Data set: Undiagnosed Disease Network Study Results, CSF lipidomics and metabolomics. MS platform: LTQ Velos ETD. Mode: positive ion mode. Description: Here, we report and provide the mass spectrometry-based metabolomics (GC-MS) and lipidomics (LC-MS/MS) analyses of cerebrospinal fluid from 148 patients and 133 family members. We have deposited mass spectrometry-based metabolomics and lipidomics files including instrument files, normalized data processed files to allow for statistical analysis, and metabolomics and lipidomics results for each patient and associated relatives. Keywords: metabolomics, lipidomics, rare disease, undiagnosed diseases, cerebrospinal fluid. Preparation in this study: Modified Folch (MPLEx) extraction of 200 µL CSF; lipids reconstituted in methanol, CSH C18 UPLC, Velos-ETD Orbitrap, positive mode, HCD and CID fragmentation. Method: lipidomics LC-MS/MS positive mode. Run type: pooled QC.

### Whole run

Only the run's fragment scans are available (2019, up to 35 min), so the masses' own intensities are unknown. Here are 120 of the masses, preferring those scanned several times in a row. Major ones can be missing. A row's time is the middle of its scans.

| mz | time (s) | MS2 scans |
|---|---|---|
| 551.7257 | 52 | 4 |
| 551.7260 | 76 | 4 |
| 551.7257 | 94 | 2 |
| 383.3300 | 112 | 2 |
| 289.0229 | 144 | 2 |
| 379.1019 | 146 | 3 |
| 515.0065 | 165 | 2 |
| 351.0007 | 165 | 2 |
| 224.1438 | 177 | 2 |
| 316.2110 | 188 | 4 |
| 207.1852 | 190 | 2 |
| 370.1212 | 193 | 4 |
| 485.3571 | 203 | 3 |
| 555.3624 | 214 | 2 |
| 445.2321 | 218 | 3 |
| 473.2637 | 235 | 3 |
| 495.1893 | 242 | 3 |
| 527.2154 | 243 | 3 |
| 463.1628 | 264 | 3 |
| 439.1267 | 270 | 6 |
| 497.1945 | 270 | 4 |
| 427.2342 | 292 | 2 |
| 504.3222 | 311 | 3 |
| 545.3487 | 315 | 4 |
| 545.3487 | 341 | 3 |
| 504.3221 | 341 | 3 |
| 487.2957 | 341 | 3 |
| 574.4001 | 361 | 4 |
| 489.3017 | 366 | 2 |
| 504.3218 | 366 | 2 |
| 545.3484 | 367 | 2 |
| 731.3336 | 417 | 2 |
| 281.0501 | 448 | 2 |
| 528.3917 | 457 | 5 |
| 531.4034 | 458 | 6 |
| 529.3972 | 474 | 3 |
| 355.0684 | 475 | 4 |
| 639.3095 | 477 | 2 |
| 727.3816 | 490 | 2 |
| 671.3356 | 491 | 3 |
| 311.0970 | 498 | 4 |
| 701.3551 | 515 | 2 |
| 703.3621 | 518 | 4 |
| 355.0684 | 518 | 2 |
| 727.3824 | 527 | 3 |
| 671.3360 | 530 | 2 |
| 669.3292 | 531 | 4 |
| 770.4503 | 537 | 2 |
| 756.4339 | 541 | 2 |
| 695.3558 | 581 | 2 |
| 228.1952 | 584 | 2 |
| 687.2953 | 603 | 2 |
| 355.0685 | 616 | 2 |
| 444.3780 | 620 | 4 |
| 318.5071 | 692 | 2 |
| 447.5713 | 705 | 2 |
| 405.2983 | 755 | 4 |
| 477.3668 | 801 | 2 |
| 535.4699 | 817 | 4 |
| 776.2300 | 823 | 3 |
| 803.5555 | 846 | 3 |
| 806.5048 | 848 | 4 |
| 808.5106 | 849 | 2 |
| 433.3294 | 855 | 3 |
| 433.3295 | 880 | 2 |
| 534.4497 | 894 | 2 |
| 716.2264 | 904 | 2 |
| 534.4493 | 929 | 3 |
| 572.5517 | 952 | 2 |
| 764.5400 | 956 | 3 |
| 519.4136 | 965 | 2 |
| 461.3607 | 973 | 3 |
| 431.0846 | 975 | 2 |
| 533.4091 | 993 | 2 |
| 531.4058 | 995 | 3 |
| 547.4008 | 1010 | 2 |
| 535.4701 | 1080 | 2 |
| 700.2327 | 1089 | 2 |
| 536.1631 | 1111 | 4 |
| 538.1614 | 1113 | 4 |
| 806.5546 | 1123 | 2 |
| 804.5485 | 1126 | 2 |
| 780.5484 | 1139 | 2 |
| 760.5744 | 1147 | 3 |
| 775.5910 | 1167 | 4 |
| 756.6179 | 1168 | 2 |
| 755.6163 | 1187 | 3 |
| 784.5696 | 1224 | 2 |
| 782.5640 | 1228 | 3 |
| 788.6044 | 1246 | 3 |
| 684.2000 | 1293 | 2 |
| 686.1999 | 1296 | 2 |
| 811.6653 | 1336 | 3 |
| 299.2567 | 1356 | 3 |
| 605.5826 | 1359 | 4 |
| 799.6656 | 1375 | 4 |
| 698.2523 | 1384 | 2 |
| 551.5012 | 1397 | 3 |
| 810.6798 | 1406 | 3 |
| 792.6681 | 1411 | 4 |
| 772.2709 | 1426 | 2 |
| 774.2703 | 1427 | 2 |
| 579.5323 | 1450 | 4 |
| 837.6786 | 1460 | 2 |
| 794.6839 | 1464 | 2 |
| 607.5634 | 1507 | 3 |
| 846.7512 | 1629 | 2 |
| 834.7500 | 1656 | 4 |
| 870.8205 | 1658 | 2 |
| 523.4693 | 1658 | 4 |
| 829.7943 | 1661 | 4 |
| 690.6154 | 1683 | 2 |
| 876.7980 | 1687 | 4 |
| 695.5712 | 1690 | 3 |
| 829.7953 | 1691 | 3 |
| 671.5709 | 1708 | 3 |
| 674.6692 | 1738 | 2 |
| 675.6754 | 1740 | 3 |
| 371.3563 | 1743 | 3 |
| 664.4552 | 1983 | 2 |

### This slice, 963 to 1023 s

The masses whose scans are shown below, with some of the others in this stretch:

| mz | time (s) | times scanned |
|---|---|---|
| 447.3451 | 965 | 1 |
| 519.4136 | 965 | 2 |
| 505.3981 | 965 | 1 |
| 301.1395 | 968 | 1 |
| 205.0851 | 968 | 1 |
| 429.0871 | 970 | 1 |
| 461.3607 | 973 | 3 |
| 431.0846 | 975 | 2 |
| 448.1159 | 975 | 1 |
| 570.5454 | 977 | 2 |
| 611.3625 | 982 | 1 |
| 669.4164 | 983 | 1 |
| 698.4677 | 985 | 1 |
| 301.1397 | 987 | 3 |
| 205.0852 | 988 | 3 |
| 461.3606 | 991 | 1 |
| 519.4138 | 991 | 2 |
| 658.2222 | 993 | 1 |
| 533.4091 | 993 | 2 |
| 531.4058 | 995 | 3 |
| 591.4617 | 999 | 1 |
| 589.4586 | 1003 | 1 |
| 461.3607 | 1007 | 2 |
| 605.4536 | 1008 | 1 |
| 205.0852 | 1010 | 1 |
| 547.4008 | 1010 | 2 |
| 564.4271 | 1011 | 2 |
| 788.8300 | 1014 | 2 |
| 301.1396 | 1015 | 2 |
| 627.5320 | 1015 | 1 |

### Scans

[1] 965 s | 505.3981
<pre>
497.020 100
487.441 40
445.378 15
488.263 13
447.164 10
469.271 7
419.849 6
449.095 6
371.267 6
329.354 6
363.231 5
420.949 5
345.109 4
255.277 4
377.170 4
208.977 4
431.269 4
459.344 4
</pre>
Ion formula probably C30H53N2O4+. A better scan would help confirm this. Much of the strong signal is not assigned to this ion.

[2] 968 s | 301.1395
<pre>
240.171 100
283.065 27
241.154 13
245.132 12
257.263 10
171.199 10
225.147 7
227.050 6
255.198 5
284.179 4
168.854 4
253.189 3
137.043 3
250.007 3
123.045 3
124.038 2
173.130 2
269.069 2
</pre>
Ion formula probably C16H22NaO4+. A better scan would help confirm this.

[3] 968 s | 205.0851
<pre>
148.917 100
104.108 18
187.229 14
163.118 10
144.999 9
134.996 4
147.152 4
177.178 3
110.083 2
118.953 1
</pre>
Ion formula probably C12H13O3+. Much of the strong signal is not assigned to this ion.

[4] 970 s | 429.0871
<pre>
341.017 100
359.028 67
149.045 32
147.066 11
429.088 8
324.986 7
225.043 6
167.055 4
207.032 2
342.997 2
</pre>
Reads as siloxane background ion. Estimated probability 0.95.

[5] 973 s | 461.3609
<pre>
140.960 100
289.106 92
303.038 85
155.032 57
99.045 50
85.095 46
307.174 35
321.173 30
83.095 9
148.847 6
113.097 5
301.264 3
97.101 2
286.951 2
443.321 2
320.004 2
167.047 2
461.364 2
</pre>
The ion is C29H49O4+. A better scan would help confirm this. Much of the strong signal is not assigned to this ion.

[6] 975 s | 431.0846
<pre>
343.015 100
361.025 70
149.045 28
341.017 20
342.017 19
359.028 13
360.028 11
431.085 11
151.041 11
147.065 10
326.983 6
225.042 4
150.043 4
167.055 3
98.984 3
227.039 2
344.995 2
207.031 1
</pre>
Reads as metal adduct ion. Estimated probability 0.54.

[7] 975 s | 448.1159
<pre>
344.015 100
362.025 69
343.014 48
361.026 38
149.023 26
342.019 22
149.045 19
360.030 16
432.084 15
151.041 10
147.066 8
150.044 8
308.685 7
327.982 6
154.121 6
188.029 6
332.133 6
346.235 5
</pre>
Low-mass fragments fit 149.045 C5H9O5+, 149.023 C8H5O3+, 147.066 C7H7N4+. Often a marker: 149.023 (phthalate); isomers are possible. No formula scored well. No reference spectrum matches.

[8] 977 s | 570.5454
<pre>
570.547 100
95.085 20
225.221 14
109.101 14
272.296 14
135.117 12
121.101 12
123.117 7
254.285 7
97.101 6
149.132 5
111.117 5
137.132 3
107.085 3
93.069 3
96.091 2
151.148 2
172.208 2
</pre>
Low-mass fragments fit 151.148 C11H19+, 149.132 C11H17+, 137.132 C10H17+, 135.117 C10H15+, 123.117 C9H15+, 121.101 C9H13+, 111.117 C8H15+, 109.101 C8H13+, 107.085 C8H11+, 97.101 C7H13+, 95.085 C7H11+, 93.069 C7H9+. Candidate ion formulas, none certain: C35H72NO4+, score 0.33. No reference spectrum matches.

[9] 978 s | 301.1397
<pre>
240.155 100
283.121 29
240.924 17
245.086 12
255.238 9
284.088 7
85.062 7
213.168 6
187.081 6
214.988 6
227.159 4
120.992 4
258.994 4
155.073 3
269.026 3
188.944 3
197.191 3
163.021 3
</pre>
Ion formula probably C16H22NaO4+. A better scan would help confirm this.

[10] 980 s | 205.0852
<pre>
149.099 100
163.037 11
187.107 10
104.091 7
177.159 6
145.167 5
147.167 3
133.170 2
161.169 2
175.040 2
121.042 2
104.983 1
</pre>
Ion formula probably C12H13O3+. A better scan would help confirm this. Much of the strong signal is not assigned to this ion.

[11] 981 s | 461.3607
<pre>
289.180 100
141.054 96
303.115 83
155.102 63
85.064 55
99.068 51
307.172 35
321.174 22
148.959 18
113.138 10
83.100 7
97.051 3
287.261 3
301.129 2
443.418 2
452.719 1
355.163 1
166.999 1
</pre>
Ion formula probably C29H49O4+. Much of the strong signal is not assigned to this ion.

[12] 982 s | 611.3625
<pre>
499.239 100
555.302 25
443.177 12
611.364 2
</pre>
Ion formula probably C40H52O3P+. Estimated probability 0.66. Class: Benzene and substituted derivatives.
Assigned peaks:
  443.177: C28H28O3P+
  499.239: C32H36O3P+
  555.302: C36H44O3P+ loss of C4H8
  611.364: C40H52O3P+ precursor
Possible structures for C40H51O3P [M+H]+ (probability):
  10% CC(C)(C)c1ccc(OP(Oc2ccc(-c3ccccc3)cc2)Oc2ccc(C(C)(C)C)cc2C(C)(C)C)c(C(C)(C)C)c1 (in silico)
  90% not listed

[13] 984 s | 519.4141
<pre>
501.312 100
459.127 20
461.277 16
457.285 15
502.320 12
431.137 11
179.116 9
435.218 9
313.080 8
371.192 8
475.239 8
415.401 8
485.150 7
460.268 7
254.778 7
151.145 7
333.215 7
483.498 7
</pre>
Ion formula probably C31H55N2O4+. A better scan would help confirm this. Much of the strong signal is not assigned to this ion.

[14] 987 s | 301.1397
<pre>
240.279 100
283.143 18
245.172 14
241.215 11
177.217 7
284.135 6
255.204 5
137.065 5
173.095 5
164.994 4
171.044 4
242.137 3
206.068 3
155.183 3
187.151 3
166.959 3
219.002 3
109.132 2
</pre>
The ion is C16H22NaO4+. This ion alone may not settle the call.

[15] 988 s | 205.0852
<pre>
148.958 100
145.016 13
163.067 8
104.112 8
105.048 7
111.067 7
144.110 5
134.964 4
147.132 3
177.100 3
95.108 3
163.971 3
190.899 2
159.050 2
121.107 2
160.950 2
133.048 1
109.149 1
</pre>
Ion formula probably C12H13O3+. A better scan would help confirm this. Much of the strong signal is not assigned to this ion.

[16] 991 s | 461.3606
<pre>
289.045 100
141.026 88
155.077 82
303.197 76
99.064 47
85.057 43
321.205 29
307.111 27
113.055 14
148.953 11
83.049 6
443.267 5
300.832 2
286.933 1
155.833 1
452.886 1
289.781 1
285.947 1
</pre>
Ion formula probably C29H49O4+. A better scan would help confirm this. Much of the strong signal is not assigned to this ion.

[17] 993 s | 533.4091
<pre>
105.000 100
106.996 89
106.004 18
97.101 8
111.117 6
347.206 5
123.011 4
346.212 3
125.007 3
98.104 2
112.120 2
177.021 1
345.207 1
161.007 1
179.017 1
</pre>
Low-mass fragments fit 111.117 C8H15+, 97.101 C7H13+. No formula scored well. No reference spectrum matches.

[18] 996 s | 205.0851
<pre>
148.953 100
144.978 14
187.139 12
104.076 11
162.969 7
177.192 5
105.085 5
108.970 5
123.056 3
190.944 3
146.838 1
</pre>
Ion formula probably C12H13O3+. Much of the strong signal is not assigned to this ion.

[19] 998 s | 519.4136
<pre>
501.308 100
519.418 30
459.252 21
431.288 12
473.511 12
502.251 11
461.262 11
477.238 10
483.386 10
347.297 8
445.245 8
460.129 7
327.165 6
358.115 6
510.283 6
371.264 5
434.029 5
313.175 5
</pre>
Ion formula probably C31H55N2O4+. A better scan would help confirm this. Much of the strong signal is not assigned to this ion.

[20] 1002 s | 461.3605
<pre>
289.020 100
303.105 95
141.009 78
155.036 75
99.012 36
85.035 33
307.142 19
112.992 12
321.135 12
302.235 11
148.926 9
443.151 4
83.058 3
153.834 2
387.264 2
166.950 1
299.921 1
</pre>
The ion is C29H49O4+. A better scan would help confirm this. Much of the strong signal is not assigned to this ion.

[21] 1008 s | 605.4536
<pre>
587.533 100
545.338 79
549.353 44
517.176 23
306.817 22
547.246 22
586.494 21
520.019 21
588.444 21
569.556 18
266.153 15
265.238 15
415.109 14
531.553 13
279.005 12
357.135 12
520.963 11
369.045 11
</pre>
Ion formula probably C40H61O4+. A better scan would help confirm this. Much of the strong signal is not assigned to this ion.

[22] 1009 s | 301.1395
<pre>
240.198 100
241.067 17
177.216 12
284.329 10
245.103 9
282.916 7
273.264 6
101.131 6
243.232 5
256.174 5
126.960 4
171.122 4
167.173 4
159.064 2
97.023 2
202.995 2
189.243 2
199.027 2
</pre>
The ion is C16H22NaO4+. This ion alone may not settle the call.

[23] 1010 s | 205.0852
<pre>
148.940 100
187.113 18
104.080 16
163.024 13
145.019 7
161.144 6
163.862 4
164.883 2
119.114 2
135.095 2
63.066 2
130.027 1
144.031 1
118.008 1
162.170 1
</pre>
The ion is C12H13O3+. A better scan would help confirm this. Much of the strong signal is not assigned to this ion.

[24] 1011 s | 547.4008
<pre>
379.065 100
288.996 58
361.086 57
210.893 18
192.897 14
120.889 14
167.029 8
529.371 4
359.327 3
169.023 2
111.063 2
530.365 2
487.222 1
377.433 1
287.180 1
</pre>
Ion formula probably C30H59O6S+. A better scan would help confirm this. Much of the strong signal is not assigned to this ion.

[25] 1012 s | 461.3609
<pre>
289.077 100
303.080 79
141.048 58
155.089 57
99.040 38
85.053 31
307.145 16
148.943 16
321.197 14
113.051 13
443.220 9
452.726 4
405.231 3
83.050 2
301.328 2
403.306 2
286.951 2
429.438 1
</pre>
Ion formula probably C29H49O4+. A better scan would help confirm this. Much of the strong signal is not assigned to this ion.

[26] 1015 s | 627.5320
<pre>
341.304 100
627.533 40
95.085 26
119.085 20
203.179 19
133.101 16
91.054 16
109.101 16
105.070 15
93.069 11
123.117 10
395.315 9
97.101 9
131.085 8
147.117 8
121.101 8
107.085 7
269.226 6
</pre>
Ion formula probably C41H71O4+.
Assigned peaks:
  91.054: C7H7+
  93.069: C7H9+
  95.085: C7H11+
  97.101: C7H13+
  105.070: C8H9+
  107.085: C8H11+
  109.101: C8H13+
  119.085: C9H11+
  121.101: C9H13+
  123.117: C9H15+
  131.085: C10H11+
  133.101: C10H13+
  147.117: C11H15+
  203.179: C15H23+
  269.226: C20H29+
  341.304: C21H41O3+
  395.315: C24H43O4+
  627.533: C41H71O4+ precursor

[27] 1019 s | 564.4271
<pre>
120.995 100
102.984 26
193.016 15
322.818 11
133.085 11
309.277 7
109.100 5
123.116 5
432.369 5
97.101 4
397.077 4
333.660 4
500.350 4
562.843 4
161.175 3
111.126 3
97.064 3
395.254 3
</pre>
Ion C30H62NO6S+, likely [M+NH4]+ of C30H58O6S; structure open. Estimated probability 0.78.
Assigned peaks:
  97.101: C7H13+
  102.984: C3H3O2S+
  109.100: C8H13+
  120.995: C3H5O3S+
  123.116: C9H15+
  193.016: C6H9O5S+
Possible structures for C30H58O6S [M+NH4]+ (probability):
  46% Propanoic acid, 3,3'-sulfonylbis-, didodecyl ester, CCCCCCCCCCCCOC(=O)CCS(=O)(=O)CCC(=O)OCCCCCCCCCCCC
  54% not listed

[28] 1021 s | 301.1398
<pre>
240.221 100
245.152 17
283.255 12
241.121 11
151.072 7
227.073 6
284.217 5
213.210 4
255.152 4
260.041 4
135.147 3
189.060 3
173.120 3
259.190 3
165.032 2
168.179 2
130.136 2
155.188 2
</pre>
Ion formula probably C16H22NaO4+.

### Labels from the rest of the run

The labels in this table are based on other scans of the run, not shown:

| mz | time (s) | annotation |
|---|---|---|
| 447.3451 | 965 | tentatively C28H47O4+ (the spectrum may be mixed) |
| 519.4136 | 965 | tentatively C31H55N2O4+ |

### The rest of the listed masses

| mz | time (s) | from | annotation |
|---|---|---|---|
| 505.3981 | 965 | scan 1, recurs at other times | tentatively C30H53N2O4+ (the spectrum may be mixed) (perhaps background, or a peak's tail) |
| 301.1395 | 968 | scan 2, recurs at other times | tentatively C16H22NaO4+ (perhaps background, or a peak's tail) |
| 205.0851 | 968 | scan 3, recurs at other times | tentatively C12H13O3+ (the spectrum may be mixed) (perhaps background, or a peak's tail) |
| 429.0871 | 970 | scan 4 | probably a siloxane background ion |
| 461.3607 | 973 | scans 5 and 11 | probably C29H49O4+ (the spectrum may be mixed) |
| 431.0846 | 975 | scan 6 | probably a metal adduct ion |
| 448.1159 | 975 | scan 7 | no label |
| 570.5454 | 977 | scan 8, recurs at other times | no label (perhaps background, or a peak's tail) |
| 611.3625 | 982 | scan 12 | tentatively C40H52O3P+ |
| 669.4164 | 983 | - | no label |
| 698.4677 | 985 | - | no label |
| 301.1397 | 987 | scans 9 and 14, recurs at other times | tentatively C16H22NaO4+ (perhaps background, or a peak's tail) |
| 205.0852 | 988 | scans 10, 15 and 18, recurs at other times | tentatively C12H13O3+ (the spectrum may be mixed) (perhaps background, or a peak's tail) |
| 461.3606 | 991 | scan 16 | tentatively C29H49O4+ (the spectrum may be mixed) |
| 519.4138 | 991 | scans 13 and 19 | tentatively C31H55N2O4+ (the spectrum may be mixed) |
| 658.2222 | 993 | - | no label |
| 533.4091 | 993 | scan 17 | no label |
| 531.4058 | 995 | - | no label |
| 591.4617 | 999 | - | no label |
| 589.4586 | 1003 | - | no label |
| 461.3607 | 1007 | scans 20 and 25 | probably C29H49O4+ (the spectrum may be mixed) |
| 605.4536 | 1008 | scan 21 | tentatively C40H61O4+ (the spectrum may be mixed) |
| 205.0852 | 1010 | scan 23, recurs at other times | probably C12H13O3+ (the spectrum may be mixed) (perhaps background, or a peak's tail) |
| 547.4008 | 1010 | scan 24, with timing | probably [M+H]+ of the molecule that gives 564.4271 (C30H58O6S) |
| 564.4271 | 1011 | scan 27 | probably C30H58O6S [M+NH4]+ |
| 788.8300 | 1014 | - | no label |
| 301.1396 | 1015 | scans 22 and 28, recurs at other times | probably C16H22NaO4+ (perhaps background, or a peak's tail) |
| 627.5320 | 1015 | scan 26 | tentatively C41H71O4+ |

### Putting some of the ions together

- At 1011 s, 2 masses probably come from one molecule, C30H58O6S: 564.4271 [M+NH4]+ and 547.4008 [M+H]+.